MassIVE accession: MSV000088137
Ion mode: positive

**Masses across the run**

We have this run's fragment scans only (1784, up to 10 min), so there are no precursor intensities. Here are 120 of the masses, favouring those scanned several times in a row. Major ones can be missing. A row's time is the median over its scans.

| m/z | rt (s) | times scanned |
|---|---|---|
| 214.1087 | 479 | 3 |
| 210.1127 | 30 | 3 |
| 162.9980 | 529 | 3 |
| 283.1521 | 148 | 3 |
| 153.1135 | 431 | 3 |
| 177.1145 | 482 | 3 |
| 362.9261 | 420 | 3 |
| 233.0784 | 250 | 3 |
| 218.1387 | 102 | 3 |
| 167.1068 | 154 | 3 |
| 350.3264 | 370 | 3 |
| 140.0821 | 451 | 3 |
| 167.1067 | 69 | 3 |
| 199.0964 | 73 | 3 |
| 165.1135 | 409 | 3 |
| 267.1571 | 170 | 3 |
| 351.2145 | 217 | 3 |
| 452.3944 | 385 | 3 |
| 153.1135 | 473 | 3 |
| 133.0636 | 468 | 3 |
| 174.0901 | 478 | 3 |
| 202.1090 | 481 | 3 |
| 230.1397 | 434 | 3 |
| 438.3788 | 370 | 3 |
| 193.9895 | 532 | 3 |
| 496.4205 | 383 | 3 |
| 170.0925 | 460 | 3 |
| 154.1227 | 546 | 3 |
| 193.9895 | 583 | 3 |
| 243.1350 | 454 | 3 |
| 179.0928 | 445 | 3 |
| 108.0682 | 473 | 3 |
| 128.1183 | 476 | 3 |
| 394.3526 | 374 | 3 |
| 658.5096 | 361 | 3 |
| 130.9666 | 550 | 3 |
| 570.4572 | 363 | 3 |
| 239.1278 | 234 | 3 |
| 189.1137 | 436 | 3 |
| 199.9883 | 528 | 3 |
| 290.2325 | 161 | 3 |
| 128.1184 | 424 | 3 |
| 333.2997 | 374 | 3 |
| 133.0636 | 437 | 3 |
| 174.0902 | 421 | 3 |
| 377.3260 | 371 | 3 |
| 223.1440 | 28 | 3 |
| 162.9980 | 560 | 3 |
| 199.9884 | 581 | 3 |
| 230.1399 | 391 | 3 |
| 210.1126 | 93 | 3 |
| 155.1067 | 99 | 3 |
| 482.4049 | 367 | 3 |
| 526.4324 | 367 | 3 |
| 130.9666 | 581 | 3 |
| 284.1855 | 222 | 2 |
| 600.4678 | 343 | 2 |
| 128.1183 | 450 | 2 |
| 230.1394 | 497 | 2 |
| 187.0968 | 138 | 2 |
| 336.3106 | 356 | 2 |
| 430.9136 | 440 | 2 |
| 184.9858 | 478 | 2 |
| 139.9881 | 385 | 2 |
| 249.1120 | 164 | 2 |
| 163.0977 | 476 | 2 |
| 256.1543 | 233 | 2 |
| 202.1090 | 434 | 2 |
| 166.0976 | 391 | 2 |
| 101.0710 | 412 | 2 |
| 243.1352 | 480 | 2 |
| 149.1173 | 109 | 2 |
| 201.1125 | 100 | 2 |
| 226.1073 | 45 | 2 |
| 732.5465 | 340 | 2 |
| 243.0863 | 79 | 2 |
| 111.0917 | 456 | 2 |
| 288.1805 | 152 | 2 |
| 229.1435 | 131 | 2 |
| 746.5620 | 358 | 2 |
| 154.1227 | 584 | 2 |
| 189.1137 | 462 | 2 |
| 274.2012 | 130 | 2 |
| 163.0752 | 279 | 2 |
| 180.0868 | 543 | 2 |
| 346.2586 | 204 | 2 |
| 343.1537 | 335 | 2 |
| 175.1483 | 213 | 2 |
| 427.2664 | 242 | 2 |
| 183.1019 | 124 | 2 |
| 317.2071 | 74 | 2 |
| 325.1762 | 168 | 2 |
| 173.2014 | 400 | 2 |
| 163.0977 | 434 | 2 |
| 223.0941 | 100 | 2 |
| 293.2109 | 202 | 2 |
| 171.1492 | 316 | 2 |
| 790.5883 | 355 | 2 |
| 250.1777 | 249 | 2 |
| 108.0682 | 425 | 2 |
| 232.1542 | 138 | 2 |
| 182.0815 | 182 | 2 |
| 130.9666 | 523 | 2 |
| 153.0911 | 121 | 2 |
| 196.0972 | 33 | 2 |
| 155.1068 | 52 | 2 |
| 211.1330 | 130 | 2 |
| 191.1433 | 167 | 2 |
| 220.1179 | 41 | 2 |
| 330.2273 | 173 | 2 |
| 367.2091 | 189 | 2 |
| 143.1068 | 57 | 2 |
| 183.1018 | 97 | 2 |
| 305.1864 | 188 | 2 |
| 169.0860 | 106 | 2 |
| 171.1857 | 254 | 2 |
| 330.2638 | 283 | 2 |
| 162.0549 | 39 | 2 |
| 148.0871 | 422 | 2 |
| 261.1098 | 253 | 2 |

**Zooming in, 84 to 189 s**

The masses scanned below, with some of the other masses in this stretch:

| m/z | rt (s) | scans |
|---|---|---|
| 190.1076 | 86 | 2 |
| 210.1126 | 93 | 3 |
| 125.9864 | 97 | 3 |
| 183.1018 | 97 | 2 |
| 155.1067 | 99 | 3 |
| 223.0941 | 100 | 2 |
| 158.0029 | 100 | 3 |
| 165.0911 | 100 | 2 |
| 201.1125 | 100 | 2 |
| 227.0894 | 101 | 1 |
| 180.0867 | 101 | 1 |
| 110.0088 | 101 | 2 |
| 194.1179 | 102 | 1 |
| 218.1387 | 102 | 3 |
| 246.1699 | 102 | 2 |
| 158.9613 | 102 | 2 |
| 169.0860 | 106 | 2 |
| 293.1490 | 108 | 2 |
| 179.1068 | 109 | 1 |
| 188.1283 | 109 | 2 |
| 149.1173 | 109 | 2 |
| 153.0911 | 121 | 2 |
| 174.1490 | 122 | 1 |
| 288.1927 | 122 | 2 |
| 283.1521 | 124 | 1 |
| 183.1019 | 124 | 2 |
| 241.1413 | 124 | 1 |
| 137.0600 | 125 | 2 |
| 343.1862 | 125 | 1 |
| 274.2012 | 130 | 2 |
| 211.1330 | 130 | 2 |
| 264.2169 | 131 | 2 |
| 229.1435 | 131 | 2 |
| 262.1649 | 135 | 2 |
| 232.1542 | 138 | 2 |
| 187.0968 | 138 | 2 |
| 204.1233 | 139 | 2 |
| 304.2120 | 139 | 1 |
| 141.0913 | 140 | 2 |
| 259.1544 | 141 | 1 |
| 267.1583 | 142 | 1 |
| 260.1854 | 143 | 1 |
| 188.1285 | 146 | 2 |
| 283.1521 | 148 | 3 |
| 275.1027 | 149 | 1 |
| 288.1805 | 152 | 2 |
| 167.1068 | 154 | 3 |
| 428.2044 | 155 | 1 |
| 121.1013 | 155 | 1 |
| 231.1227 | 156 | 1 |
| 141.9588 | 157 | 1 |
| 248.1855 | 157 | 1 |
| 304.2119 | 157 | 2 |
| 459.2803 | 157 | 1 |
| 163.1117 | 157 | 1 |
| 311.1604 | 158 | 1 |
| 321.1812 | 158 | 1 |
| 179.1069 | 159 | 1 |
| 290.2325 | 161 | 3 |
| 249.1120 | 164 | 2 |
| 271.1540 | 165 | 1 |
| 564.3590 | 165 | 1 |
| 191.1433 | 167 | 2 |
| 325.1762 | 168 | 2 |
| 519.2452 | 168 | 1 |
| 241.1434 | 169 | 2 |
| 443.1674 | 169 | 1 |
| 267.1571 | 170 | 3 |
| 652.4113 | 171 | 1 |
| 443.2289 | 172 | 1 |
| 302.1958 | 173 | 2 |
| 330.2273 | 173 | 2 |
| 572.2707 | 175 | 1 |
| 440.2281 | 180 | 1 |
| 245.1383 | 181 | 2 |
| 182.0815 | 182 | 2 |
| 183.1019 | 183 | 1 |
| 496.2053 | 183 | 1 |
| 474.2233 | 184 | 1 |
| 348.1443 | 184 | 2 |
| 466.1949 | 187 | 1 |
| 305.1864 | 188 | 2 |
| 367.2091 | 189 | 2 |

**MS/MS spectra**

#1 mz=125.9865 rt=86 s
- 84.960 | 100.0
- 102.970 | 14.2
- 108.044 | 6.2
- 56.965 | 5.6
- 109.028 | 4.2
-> Likely calcium adduct ion: CaC3H4NO2+. Confidence 0.65.

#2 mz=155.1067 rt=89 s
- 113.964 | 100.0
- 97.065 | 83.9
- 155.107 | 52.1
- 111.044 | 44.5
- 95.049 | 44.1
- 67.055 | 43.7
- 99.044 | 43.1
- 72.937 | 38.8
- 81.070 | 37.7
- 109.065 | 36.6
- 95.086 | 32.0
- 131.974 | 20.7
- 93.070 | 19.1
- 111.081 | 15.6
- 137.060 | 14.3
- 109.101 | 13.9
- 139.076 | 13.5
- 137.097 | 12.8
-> Likely formula C9H14O2 ([M+H]+, ion C9H15O2+). Confidence 0.88.
Fragment ions:
  155.107: C9H15O2+ (precursor)
  139.076: C8H11O2+
  137.097: C9H13O+
  111.081: C7H11O+
  111.044: C6H7O2+
  109.101: C8H13+
  109.065: C7H9O+
  99.044: C5H7O2+
  97.065: C6H9O+
  95.086: C7H11+
  95.049: C6H7O+
  93.070: C7H9+
  81.070: C6H9+
  67.055: C5H7+

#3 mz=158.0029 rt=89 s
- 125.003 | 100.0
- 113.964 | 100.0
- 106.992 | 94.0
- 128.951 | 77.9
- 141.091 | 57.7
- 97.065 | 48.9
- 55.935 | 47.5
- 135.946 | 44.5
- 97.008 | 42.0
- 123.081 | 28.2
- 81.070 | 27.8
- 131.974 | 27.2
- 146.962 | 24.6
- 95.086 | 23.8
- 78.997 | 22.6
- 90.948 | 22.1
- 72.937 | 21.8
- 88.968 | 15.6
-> Likely iron adduct ion: FeC5H10O2+. Confidence 0.97.

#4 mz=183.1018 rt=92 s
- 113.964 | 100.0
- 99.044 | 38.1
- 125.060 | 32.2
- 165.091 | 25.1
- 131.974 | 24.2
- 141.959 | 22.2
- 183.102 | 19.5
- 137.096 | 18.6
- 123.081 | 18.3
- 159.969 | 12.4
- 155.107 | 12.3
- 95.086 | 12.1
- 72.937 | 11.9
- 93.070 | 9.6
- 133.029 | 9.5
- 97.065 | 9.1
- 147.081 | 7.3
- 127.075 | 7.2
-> Likely formula C10H14O3 ([M+H]+, ion C10H15O3+).

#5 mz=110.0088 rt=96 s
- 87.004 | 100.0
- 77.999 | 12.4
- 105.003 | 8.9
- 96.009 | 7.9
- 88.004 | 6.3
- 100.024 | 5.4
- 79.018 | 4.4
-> Likely magnesium adduct ion: MgC3H4NO2+. Confidence 0.94.

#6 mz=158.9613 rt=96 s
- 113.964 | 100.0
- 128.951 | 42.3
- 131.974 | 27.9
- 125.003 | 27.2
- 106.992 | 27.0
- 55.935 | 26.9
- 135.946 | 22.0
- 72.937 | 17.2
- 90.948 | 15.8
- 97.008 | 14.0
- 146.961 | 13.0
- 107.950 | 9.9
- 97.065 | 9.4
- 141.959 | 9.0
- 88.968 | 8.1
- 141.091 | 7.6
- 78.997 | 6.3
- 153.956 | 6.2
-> Likely salt cluster ion. Confidence 0.80.

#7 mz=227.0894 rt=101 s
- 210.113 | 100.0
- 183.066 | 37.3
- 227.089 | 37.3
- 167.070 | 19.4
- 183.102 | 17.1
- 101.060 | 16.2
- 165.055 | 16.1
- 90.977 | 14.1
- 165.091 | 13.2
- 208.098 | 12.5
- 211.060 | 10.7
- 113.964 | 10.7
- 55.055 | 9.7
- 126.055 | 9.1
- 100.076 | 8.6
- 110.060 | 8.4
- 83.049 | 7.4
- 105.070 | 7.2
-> The ion is C9H16NaO5+. Another ion of the same compound would help confirm this.

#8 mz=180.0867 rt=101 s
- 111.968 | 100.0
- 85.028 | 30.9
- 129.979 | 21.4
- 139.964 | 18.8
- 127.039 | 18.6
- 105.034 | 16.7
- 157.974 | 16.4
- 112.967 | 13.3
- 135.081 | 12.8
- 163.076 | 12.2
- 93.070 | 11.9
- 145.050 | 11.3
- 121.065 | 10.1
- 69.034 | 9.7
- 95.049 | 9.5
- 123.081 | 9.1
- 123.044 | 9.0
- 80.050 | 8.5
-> Best ion formula, uncertain: C6H14NO5+. Some main peaks are unassigned, so the spectrum may be mixed.

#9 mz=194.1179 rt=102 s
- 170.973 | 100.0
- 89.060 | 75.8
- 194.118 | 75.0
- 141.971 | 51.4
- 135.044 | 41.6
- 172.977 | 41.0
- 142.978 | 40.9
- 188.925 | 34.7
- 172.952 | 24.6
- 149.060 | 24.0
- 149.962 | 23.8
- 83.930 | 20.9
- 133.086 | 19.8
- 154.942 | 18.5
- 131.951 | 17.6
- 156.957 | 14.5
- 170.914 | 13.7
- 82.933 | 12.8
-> Best ion formula, uncertain: C11H16NO2+. A better scan would help confirm this. Some main peaks are unassigned, so the spectrum may be mixed.

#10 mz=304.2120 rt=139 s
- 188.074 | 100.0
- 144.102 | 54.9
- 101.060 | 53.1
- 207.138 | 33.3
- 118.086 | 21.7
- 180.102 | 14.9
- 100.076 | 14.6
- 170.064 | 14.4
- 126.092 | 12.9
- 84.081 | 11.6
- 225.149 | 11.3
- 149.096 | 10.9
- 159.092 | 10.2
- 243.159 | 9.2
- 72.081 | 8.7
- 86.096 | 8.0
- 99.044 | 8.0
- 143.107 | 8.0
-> The ion is C15H30NO5+. A better scan would help confirm this. Confidence 0.93.
Fragment ions:
  243.159: C13H23O4+
  225.149: C13H21O3+
  207.138: C13H19O2+
  149.096: C10H13O+
  143.107: C8H15O2+
  101.060: C5H9O2+
  99.044: C5H7O2+

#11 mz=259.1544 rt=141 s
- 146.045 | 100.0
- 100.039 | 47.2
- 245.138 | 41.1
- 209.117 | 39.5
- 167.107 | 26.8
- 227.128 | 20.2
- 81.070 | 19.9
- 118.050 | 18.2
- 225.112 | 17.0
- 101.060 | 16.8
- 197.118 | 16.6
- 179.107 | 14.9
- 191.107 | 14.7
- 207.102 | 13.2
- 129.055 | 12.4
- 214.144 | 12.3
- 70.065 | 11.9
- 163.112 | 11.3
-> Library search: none. No formula scored well. Losses from the precursor: CH4O to 227.128. Fragments with one fitting formula: 129.055 C6H9O3+, 101.060 C5H9O2+, 81.070 C6H9+, 70.065 C4H8N+.

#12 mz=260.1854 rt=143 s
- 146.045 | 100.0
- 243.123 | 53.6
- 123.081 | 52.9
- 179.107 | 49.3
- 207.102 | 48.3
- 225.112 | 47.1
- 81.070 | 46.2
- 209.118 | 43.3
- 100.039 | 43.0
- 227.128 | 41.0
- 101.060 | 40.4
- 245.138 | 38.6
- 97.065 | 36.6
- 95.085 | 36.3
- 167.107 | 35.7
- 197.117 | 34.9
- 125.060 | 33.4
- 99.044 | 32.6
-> Best ion formula, uncertain: C13H26NO4+. Confidence 0.81.
Fragment ions:
  197.117: C11H17O3+
  179.107: C11H15O2+
  167.107: C10H15O2+
  125.060: C7H9O2+
  123.081: C8H11O+
  101.060: C5H9O2+
  99.044: C5H7O2+
  97.065: C6H9O+
  95.085: C7H11+
  81.070: C6H9+

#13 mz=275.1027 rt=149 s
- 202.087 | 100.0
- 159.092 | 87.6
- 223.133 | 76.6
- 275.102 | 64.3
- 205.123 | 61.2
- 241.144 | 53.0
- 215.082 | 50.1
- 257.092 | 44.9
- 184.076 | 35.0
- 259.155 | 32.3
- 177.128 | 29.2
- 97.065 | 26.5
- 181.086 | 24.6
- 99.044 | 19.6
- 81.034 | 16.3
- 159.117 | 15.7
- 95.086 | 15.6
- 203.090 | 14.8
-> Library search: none. No formula scored well. Losses from the precursor: H2O to 257.092, C2H4O2 to 215.082. Fragments with one fitting formula: 159.092 C10H11N2+, 99.044 C5H7O2+, 97.065 C6H9O+, 95.086 C7H11+, 81.034 C5H5O+.

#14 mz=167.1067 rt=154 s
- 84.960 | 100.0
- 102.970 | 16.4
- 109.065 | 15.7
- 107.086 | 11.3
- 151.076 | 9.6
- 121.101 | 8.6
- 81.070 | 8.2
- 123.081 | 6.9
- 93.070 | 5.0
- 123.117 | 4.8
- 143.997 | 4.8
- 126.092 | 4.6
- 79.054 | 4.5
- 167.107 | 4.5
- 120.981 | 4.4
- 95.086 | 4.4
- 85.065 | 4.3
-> Likely formula C10H14O2 ([M+H]+, ion C10H15O2+). Some main peaks are unassigned, so the spectrum may be mixed.

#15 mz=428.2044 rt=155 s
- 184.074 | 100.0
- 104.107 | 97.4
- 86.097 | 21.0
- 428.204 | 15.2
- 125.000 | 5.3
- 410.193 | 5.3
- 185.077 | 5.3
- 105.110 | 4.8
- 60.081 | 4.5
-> Likely the lipid LPC 9:1;O2 (C17H34NO9P, [M+H]+). Confidence 0.78.
Fragment ions:
  428.204: C17H35NO9P+ (precursor)
  410.193: C17H33NO8P+
  184.074: C5H15NO4P+
  125.000: C2H6O4P+
  104.107: C5H14NO+
  86.097: C5H12N+
  60.081: C3H10N+

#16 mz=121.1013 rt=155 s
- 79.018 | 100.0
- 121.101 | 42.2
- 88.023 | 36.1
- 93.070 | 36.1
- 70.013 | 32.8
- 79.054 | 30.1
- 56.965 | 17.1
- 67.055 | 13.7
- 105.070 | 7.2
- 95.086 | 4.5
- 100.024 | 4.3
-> The ion is C9H13+. A better scan would help confirm this. Some main peaks are unassigned, so the spectrum may be mixed.

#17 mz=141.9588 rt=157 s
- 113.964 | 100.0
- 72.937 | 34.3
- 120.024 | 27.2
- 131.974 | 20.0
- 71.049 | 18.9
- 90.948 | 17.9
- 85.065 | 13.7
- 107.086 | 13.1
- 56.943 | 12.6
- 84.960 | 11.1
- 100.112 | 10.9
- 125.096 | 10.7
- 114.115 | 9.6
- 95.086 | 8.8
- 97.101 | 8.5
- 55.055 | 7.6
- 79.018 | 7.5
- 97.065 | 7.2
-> Likely inorganic or metal-containing ion. Confidence 0.80.

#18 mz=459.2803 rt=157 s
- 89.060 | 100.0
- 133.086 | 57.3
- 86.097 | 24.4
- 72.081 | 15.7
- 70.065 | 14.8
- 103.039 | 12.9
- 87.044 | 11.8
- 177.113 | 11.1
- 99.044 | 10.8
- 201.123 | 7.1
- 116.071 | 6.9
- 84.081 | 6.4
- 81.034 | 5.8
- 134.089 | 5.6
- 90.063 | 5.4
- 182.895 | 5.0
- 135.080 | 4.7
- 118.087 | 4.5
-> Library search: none. No formula scored well. Fragments with one fitting formula: 133.086 C6H13O3+, 116.071 C5H10NO2+, 103.039 C4H7O3+, 99.044 C5H7O2+, 89.060 C4H9O2+, 87.044 C4H7O2+, 86.097 C5H12N+, 84.081 C5H10N+, 81.034 C5H5O+, 72.081 C4H10N+, 70.065 C4H8N+.

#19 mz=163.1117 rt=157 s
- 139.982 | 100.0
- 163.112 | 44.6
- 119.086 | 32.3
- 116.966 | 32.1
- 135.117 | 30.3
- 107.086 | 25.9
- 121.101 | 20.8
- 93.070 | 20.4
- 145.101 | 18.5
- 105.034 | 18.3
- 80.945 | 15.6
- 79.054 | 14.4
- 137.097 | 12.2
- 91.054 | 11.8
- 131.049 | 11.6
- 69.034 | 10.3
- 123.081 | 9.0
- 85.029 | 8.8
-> The ion is C11H15O+. Confidence 0.99.
Fragment ions:
  163.112: C11H15O+ (precursor)
  145.101: C11H13+
  137.097: C9H13O+
  135.117: C10H15+
  123.081: C8H11O+
  121.101: C9H13+
  119.086: C9H11+
  107.086: C8H11+
  105.034: C7H5O+
  93.070: C7H9+
  91.054: C7H7+
  79.054: C6H7+
  69.034: C4H5O+

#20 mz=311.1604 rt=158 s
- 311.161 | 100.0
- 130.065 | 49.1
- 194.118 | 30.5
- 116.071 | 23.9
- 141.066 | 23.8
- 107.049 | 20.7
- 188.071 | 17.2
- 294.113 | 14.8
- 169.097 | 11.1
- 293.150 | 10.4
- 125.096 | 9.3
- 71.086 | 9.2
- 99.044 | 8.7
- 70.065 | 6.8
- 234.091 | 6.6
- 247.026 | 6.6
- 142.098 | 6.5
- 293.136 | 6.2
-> Likely formula C15H22N2O5 ([M+H]+, ion C15H23N2O5+). A better scan would help confirm this. Confidence 0.72.
Fragment ions:
  311.161: C15H23N2O5+ (precursor)
  293.150: C15H21N2O4+
  194.118: C11H16NO2+
  169.097: C8H13N2O2+
  141.066: C6H9N2O2+
  130.065: C9H8N+
  125.096: C8H13O+
  116.071: C5H10NO2+
  107.049: C7H7O+
  99.044: C5H7O2+
  71.086: C5H11+
  70.065: C4H8N+

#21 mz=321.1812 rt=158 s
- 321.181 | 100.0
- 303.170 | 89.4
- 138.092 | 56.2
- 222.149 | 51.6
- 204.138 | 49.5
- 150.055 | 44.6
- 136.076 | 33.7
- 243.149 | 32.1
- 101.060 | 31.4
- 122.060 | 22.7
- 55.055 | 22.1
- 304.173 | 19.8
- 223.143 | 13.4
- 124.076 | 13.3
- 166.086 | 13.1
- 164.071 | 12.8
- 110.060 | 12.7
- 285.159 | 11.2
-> Best ion formula, uncertain: C17H25N2O4+. A better scan would help confirm this. Confidence 0.75.
Fragment ions:
  321.181: C17H25N2O4+ (precursor)
  303.170: C17H23N2O3+
  285.159: C17H21N2O2+
  243.149: C15H19N2O+
  223.143: C12H19N2O2+
  222.149: C13H20NO2+
  204.138: C13H18NO+
  166.086: C9H12NO2+
  164.071: C9H10NO2+
  150.055: C8H8NO2+
  138.092: C8H12NO+
  136.076: C8H10NO+
  124.076: C7H10NO+
  122.060: C7H8NO+
  110.060: C6H8NO+
  101.060: C5H9O2+
  55.055: C4H7+

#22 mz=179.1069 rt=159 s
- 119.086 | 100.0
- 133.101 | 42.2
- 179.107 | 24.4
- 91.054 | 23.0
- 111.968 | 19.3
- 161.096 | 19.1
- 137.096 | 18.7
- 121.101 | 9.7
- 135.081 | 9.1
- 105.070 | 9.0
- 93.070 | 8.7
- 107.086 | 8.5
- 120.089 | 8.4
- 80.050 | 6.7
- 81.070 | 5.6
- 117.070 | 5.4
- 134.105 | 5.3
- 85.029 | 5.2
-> Likely formula C11H14O2 ([M+H]+, ion C11H15O2+). Confidence 0.75.
Fragment ions:
  179.107: C11H15O2+ (precursor)
  161.096: C11H13O+
  137.096: C9H13O+
  135.081: C9H11O+
  133.101: C10H13+
  121.101: C9H13+
  119.086: C9H11+
  117.070: C9H9+
  107.086: C8H11+
  105.070: C8H9+
  93.070: C7H9+
  91.054: C7H7+
  85.029: C4H5O2+
  81.070: C6H9+

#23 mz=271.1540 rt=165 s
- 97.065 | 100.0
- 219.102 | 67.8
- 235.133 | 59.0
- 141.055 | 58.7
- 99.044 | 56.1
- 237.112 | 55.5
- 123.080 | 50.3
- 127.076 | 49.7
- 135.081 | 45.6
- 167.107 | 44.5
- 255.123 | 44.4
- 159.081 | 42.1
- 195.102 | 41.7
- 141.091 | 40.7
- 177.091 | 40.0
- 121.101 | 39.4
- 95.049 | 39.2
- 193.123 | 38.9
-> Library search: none. No formula scored well. Losses from the precursor: 2 H2O to 235.133. Fragments with one fitting formula: 141.091 C8H13O2+, 141.055 C7H9O3+, 135.081 C9H11O+, 127.076 C7H11O2+, 123.080 C8H11O+, 121.101 C9H13+, 99.044 C5H7O2+, 97.065 C6H9O+, 95.049 C6H7O+.

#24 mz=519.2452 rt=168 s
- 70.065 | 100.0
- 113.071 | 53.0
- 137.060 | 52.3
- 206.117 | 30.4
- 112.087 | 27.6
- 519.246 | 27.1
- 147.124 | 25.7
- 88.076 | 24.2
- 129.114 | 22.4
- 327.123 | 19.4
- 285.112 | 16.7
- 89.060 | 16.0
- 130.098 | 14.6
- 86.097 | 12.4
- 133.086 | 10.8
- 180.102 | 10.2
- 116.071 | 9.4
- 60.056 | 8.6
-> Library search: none. Ranked ion formulas (unconfirmed): C25H35N4O8+, score 0.24. Fragments with one fitting formula: 147.124 C5H15N4O+, 137.060 C8H9O2+, 133.086 C6H13O3+, 130.098 C5H12N3O+, 129.114 C5H13N4+, 116.071 C5H10NO2+, 113.071 C5H9N2O+, 112.087 C5H10N3+, 89.060 C4H9O2+, 88.076 C4H10NO+, 86.097 C5H12N+, 70.065 C4H8N+.

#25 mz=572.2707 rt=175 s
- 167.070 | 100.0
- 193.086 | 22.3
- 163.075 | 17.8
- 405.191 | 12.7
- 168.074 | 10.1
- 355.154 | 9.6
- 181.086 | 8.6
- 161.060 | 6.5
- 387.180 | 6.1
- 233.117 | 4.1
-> [M+NH4]+ of C27H38O12; a weak lead is Ssioriside, COc1cc(CC(CO)C(COC2OCC(O)C(O)C2O)Cc2cc(OC)c(O)c(OC)c2)cc(OC)c1O or something close to it. Confidence 0.69.
Fragment ions:
  405.191: C22H29O7+
  233.117: C14H17O3+
  193.086: C11H13O3+
  181.086: C10H13O3+
  167.070: C9H11O3+
  163.075: C10H11O2+
  161.060: C10H9O2+

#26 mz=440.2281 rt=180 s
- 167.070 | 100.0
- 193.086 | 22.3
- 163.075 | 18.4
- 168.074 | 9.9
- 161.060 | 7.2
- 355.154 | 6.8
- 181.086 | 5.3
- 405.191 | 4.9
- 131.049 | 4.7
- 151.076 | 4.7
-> Tentatively 5,5'-Dimethoxysecoisolariciresinol, COc1cc(CC(CO)C(CO)Cc2cc(OC)c(O)c(OC)c2)cc(OC)c1O (C22H30O8, [M+NH4]+). Confidence 0.54.
Fragment ions:
  405.191: C22H29O7+
  355.154: C21H23O5+
  193.086: C11H13O3+
  181.086: C10H13O3+
  167.070: C9H11O3+
  163.075: C10H11O2+
  161.060: C10H9O2+
  151.076: C9H11O2+
  131.049: C9H7O+
Structure candidates for C22H30O8 [M+NH4]+, most likely first:
  5,5'-Dimethoxysecoisolariciresinol, COc1cc(CC(CO)C(CO)Cc2cc(OC)c(O)c(OC)c2)cc(OC)c1O: 0.54
  not listed: 0.46

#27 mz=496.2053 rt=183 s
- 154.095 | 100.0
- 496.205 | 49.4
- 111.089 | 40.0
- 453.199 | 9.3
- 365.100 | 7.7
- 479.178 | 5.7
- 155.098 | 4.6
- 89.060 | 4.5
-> Likely formula C24H31N3O7 ([M+Na]+, ion C24H31N3NaO7+). Confidence 0.73.
Fragment ions:
  496.205: C24H31N3NaO7+ (precursor)
  479.178: C24H28N2NaO7+
  453.199: C23H30N2NaO6+
  365.100: C19H18NaO6+
  154.095: C5H13N3NaO+
  111.089: C4H12N2Na+

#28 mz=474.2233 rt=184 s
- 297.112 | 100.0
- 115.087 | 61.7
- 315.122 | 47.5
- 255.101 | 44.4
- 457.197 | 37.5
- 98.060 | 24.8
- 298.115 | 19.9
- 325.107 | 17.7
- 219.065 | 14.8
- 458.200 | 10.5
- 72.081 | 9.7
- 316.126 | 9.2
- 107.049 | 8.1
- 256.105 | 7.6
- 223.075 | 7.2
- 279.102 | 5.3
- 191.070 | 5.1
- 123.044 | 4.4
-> Comes out with scan 27, and the two masses fit one molecule, C24H31N3O7, as [M+Na]+ there and [M+H]+ here. So this ion is probably C24H32N3O7+.
Fragment ions:
  457.197: C24H29N2O7+
  325.107: C19H17O5+
  315.122: C18H19O5+
  297.112: C18H17O4+
  279.102: C18H15O3+
  255.101: C16H15O3+
  223.075: C15H11O2+
  219.065: C12H11O4+
  191.070: C11H11O3+
  123.044: C7H7O2+
  115.087: C5H11N2O+
  107.049: C7H7O+
  98.060: C5H8NO+
  72.081: C4H10N+

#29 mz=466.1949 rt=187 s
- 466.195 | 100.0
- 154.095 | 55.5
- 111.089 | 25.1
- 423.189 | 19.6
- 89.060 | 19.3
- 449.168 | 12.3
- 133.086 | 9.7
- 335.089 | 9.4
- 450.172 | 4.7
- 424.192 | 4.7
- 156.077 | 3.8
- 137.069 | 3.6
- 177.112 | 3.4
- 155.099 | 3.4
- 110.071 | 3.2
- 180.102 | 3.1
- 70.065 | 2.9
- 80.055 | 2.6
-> Best ion formula, uncertain: C23H29N3NaO6+. Another ion of the same compound would help confirm this. Confidence 0.82.
Fragment ions:
  466.195: C23H29N3NaO6+ (precursor)
  449.168: C23H26N2NaO6+
  423.189: C22H28N2NaO5+
  335.089: C18H16NaO5+
  180.102: C10H14NO2+
  156.077: C6H10N3O2+
  154.095: C5H13N3NaO+
  137.069: C5H10N2NaO+
  111.089: C4H12N2Na+
  110.071: C5H8N3+
  70.065: C4H8N+

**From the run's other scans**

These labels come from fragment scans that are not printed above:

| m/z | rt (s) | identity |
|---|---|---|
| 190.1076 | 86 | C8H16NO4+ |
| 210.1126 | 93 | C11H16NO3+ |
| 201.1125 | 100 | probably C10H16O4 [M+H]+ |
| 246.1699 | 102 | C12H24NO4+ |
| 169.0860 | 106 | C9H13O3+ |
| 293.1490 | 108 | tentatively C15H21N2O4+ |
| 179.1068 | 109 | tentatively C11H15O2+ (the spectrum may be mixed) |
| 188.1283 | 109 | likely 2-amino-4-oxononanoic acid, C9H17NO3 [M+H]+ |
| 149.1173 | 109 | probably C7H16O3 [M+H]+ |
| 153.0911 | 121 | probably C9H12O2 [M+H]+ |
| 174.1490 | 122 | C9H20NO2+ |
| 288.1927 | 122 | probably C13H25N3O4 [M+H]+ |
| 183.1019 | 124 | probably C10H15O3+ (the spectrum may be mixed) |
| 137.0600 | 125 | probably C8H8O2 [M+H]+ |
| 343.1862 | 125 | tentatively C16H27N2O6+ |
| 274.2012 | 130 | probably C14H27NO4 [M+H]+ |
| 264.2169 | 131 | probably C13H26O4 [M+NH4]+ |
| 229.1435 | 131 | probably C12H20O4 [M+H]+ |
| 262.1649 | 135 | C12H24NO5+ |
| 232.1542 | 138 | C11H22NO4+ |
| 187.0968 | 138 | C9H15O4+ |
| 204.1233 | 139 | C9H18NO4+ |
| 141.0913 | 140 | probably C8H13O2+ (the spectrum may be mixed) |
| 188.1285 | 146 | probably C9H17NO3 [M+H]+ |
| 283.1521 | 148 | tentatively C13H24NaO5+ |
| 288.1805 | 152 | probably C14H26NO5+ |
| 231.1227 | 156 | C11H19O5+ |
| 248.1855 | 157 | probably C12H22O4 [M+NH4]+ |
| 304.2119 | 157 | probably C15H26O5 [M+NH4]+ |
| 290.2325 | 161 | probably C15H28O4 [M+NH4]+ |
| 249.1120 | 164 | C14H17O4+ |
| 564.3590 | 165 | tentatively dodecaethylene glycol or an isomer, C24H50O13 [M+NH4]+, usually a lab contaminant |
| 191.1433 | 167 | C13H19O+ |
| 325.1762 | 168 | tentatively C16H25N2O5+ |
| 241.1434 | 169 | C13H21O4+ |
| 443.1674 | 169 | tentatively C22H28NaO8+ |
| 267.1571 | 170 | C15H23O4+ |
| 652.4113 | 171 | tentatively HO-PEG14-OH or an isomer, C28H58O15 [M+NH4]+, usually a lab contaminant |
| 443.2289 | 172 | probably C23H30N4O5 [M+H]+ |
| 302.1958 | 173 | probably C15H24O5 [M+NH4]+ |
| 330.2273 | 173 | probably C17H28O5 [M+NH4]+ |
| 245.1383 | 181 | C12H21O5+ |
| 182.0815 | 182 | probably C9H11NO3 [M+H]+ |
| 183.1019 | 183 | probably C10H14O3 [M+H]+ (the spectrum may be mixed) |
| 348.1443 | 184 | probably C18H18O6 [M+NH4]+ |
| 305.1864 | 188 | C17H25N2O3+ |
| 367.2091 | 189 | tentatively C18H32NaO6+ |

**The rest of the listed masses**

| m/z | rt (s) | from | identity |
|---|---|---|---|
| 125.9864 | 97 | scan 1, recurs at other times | probably a calcium adduct ion (perhaps background, or a peak's tail) |
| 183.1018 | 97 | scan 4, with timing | probably [M+H-H2O]+ of the molecule that gives 201.1125 (C10H16O4) |
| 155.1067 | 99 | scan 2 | probably C9H14O2 [M+H]+ |
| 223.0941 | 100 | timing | probably [M+Na]+ of the molecule that gives 201.1125 (C10H16O4) |
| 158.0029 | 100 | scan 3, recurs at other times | probably an iron adduct ion (perhaps background, or a peak's tail) |
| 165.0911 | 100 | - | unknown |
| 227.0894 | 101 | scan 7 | probably C9H16NaO5+ |
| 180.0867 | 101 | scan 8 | tentatively C6H14NO5+ (the spectrum may be mixed) |
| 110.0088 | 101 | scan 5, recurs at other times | probably a magnesium adduct ion (perhaps background, or a peak's tail) |
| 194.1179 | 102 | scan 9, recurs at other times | tentatively C11H16NO2+ (the spectrum may be mixed) (perhaps background, or a peak's tail) |
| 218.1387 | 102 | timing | probably [M+NH4]+ of the molecule that gives 201.1125 (C10H16O4) |
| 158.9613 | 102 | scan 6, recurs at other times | probably a salt cluster ion (perhaps background, or a peak's tail) |
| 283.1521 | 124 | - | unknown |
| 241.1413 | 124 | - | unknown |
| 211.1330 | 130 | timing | probably [M+H-H2O]+ of the molecule that gives 229.1435 (C12H20O4) |
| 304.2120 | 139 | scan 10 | probably C15H30NO5+ |
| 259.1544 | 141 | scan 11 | unknown |
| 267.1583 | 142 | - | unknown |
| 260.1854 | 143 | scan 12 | tentatively C13H26NO4+ |
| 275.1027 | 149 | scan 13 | unknown |
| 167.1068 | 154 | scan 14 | probably C10H14O2 [M+H]+ (the spectrum may be mixed) |
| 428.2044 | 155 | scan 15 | likely LPC 9:1;O2, C17H34NO9P [M+H]+ |
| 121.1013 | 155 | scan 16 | probably C9H13+ (the spectrum may be mixed) |
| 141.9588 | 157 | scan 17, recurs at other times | probably an inorganic or metal-containing ion (perhaps background, or a peak's tail) |
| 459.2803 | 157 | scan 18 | unknown |
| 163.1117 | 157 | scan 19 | C11H15O+ |
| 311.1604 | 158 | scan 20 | probably C15H22N2O5 [M+H]+ |
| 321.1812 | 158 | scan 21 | tentatively C17H25N2O4+ |
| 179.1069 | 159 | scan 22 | probably C11H14O2 [M+H]+ |
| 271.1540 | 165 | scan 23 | unknown |
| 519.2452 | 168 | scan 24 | unknown |
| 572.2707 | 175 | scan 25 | tentatively Ssioriside or an isomer, C27H38O12 [M+NH4]+ |
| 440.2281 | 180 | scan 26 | tentatively 5,5'-Dimethoxysecoisolariciresinol, C22H30O8 [M+NH4]+ |
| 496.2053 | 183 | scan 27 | probably C24H31N3O7 [M+Na]+ |
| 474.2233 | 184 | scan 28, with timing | probably [M+H]+ of the molecule that gives 496.2053 (C24H31N3O7) |
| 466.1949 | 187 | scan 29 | tentatively C23H29N3NaO6+ |

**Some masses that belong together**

- At 100 s, 4 masses probably come from one molecule, C10H16O4: 201.1125 [M+H]+, 223.0941 [M+Na]+, 218.1387 [M+NH4]+ and 183.1018 [M+H-H2O]+.
- At 131 s, 2 masses probably come from one molecule, C12H20O4: 229.1435 [M+H]+ and 211.1330 [M+H-H2O]+.
- At 183 s, 2 masses probably come from one molecule, C24H31N3O7: 496.2053 [M+Na]+ and 474.2233 [M+H]+.